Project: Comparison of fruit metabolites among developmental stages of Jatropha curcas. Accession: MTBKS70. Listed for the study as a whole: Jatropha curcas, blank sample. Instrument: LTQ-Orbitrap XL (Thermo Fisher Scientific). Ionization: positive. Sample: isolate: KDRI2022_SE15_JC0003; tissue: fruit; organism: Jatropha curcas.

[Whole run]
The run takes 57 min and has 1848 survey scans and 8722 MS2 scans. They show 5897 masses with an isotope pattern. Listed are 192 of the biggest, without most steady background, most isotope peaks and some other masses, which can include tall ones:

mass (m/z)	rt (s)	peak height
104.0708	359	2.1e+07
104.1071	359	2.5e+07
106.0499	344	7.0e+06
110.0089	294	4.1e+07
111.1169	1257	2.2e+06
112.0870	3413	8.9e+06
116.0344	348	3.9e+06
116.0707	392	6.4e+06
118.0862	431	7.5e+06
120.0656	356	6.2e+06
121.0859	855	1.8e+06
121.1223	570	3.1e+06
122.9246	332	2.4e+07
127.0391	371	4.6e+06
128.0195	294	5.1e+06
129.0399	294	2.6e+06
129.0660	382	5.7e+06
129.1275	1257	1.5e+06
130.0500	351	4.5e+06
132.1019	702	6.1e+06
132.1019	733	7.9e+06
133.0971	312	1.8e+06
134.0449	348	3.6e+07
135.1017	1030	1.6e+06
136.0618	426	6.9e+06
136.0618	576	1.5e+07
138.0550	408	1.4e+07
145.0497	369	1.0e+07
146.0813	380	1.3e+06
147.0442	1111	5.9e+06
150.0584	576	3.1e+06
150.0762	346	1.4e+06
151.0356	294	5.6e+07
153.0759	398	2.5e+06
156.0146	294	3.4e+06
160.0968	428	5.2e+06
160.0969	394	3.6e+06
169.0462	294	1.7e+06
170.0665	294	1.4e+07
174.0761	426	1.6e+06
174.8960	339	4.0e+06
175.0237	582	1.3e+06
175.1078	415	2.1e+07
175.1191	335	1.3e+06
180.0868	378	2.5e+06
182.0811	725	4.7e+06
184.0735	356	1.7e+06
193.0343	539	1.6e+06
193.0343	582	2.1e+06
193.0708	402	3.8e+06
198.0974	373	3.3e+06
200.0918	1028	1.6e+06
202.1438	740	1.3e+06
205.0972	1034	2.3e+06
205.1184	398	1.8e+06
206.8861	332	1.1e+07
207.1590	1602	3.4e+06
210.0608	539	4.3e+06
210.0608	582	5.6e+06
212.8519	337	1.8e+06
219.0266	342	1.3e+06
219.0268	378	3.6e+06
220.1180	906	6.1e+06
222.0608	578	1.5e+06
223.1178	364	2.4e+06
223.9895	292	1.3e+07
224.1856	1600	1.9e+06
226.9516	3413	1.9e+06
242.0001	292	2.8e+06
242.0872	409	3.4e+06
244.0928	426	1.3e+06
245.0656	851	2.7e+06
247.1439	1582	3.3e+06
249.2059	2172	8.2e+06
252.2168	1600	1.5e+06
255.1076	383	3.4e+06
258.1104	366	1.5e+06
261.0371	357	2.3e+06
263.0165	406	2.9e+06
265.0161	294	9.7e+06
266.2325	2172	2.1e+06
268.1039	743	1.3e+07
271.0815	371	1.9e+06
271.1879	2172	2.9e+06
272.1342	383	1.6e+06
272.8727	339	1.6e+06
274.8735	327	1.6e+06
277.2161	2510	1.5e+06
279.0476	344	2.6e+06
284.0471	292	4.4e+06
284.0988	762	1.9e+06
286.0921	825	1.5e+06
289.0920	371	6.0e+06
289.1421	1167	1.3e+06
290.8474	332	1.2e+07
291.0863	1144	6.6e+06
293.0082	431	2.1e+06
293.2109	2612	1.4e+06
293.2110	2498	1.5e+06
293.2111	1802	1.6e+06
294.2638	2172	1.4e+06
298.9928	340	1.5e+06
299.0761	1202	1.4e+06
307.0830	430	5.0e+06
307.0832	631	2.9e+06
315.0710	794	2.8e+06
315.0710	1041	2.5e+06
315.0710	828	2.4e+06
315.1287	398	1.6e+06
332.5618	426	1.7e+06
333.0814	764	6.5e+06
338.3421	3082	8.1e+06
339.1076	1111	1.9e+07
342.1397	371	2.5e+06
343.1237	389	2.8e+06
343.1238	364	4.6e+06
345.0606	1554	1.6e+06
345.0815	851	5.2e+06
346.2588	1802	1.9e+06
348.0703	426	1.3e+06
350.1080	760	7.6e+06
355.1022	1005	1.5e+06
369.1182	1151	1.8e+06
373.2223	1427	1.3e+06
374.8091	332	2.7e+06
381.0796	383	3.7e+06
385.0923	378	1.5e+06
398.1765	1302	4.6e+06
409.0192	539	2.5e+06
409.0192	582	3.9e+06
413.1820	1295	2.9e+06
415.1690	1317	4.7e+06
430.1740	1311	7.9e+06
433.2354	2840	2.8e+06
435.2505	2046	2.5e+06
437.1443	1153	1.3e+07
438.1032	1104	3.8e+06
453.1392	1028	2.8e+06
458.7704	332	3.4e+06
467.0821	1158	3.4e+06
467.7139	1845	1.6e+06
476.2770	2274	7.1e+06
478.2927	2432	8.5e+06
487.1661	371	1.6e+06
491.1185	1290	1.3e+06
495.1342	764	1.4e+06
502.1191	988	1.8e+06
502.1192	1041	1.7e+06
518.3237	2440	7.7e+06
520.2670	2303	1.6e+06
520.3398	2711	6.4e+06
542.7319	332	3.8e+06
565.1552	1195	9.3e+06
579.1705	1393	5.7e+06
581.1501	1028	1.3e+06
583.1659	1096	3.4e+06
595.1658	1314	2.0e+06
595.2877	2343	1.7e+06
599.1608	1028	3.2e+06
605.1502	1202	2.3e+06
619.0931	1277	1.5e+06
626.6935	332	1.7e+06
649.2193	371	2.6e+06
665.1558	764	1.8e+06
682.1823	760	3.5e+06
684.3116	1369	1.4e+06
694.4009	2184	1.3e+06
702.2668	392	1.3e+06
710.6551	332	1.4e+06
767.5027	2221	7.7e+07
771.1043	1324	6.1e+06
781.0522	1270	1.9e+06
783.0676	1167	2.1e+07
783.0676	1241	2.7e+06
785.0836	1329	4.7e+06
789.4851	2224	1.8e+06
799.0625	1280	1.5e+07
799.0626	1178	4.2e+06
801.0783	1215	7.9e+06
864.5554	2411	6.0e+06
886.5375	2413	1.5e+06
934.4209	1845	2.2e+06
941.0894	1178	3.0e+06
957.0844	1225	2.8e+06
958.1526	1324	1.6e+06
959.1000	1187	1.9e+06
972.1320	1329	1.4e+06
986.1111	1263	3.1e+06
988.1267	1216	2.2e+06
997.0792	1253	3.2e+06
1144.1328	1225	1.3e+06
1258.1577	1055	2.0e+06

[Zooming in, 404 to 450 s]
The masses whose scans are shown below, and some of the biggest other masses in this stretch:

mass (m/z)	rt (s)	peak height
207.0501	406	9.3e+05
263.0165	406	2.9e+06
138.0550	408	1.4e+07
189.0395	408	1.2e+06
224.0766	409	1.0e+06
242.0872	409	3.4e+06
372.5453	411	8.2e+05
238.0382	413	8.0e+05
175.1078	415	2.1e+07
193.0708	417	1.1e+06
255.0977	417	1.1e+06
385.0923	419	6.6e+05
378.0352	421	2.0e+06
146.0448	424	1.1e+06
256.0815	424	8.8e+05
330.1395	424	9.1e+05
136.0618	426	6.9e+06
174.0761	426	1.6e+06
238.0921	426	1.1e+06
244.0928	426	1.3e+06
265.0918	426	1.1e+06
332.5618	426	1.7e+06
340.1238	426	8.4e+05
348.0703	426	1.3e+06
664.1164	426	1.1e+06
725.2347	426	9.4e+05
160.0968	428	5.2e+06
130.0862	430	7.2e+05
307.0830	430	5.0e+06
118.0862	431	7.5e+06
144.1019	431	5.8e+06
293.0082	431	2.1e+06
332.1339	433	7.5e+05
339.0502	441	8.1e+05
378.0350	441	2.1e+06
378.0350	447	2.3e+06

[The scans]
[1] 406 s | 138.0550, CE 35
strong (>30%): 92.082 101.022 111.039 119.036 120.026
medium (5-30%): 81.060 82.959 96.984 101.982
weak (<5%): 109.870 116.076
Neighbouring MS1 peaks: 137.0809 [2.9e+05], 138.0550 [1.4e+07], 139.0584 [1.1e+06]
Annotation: Ion formula probably C7H8NO2+. Much of the strong signal is not assigned to this ion.

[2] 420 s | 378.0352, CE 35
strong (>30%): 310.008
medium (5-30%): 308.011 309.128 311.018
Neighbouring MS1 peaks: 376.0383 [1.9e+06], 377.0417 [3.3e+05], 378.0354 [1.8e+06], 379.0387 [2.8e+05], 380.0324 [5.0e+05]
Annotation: Likely inorganic or metal-containing ion. This scan alone may not settle the call.

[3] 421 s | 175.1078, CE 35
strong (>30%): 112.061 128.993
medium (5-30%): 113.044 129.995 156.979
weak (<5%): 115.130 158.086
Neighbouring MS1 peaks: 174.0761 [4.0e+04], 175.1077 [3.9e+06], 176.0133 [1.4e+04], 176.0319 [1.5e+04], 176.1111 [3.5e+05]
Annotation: Ion formula probably C7H15N2O3+. This scan alone may not settle the call. Much of the strong signal is not assigned to this ion.

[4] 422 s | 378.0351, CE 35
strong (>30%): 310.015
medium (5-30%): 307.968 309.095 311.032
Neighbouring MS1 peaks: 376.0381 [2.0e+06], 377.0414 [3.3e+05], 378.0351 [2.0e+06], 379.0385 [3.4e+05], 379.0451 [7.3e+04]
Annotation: Likely inorganic or metal-containing ion. This scan alone may not settle the call.

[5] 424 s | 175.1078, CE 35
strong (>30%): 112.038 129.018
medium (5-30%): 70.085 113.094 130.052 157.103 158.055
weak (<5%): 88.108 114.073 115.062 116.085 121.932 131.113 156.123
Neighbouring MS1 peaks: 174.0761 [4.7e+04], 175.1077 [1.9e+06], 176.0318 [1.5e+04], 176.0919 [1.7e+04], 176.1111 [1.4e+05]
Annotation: Ion formula probably C7H15N2O3+. This scan alone may not settle the call.
Annotated peaks:
112.038 C5H6NO2+
Chance of each structure for C7H11NO3 [M+NH4]+:
ethyl (3R)-4-cyano-3-hydroxybutanoate, CCOC(=O)CC(O)CC#N: 0.11
something else: 0.89

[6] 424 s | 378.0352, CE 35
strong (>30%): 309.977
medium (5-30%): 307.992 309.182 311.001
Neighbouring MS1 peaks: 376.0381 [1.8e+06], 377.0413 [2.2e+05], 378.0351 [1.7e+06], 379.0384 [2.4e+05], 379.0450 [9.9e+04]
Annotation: Likely inorganic or metal-containing ion. This scan alone may not settle the call.

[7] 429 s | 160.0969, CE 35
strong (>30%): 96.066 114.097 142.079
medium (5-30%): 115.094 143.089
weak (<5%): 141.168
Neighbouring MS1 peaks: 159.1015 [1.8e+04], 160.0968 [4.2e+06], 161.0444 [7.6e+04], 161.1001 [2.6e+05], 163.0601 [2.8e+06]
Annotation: The ion is C7H14NO3+. This scan alone may not settle the call. Much of the strong signal is not assigned to this ion.

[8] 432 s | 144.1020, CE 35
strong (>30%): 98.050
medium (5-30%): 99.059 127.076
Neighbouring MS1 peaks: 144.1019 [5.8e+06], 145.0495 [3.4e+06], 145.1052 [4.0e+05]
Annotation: Ion formula probably C7H14NO2+. Much of the strong signal is not assigned to this ion.

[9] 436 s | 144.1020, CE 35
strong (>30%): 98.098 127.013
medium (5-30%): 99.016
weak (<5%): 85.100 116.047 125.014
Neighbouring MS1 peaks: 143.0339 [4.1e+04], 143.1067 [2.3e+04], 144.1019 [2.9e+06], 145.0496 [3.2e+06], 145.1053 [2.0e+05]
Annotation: Ion formula probably C7H14NO2+.
Annotated peaks:
98.098 C6H12N+ (CH2O2 lost)

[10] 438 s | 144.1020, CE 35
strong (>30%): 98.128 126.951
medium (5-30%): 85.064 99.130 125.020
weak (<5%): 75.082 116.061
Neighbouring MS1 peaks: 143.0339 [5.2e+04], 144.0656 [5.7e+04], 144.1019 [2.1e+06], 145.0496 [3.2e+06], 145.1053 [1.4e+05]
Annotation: Ion formula probably C7H14NO2+. This scan alone may not settle the call. Much of the strong signal is not assigned to this ion.

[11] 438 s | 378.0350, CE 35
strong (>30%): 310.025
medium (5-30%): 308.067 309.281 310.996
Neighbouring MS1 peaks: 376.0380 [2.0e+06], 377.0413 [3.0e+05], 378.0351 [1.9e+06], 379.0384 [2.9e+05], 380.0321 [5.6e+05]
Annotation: Likely inorganic or metal-containing ion. This scan alone may not settle the call.

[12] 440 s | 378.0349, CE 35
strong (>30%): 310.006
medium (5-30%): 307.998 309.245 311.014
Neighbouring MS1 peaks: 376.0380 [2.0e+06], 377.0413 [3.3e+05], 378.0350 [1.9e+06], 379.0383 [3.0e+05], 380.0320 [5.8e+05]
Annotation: Likely inorganic or metal-containing ion. This scan alone may not settle the call.

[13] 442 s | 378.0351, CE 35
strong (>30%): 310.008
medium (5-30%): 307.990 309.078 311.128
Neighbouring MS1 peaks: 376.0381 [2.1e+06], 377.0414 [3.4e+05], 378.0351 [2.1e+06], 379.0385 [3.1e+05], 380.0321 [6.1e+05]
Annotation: Likely inorganic or metal-containing ion. This scan alone may not settle the call.

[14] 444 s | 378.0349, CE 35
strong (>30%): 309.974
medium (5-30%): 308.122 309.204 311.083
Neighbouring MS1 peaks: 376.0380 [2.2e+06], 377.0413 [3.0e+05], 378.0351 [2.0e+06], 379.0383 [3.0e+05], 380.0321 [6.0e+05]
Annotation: Likely inorganic or metal-containing ion. This scan alone may not settle the call.

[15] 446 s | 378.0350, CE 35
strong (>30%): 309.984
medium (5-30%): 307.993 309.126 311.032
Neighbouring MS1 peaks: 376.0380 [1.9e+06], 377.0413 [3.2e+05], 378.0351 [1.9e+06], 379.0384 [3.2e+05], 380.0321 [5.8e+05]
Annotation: Likely inorganic or metal-containing ion. This scan alone may not settle the call.

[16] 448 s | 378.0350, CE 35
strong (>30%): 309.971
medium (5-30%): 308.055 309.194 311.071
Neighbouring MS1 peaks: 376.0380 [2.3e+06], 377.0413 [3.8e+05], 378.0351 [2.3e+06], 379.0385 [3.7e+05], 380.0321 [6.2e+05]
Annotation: Likely inorganic or metal-containing ion. This scan alone may not settle the call.

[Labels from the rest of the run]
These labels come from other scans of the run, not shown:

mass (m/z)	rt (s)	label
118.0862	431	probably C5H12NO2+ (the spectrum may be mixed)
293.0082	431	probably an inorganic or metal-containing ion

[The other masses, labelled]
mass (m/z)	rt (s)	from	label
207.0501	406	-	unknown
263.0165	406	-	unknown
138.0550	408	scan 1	tentatively C7H8NO2+ (the spectrum may be mixed)
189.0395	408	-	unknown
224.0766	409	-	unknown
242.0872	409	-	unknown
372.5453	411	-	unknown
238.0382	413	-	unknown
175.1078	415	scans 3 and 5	tentatively C7H15N2O3+ (the spectrum may be mixed)
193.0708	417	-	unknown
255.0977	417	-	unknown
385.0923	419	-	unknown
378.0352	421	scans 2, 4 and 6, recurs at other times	probably an inorganic or metal-containing ion (perhaps background, or a peak's tail)
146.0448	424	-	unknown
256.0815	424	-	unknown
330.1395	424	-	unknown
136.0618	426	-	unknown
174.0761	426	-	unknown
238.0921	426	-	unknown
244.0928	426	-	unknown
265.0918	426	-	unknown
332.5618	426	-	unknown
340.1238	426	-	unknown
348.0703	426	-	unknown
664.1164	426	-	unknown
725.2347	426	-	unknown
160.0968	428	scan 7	probably C7H14NO3+ (the spectrum may be mixed)
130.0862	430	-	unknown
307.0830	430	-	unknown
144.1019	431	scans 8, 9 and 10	tentatively C7H14NO2+ (the spectrum may be mixed)
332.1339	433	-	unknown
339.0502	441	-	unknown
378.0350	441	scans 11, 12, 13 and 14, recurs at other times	probably an inorganic or metal-containing ion (perhaps background, or a peak's tail)
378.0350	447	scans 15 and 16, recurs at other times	probably an inorganic or metal-containing ion (perhaps background, or a peak's tail)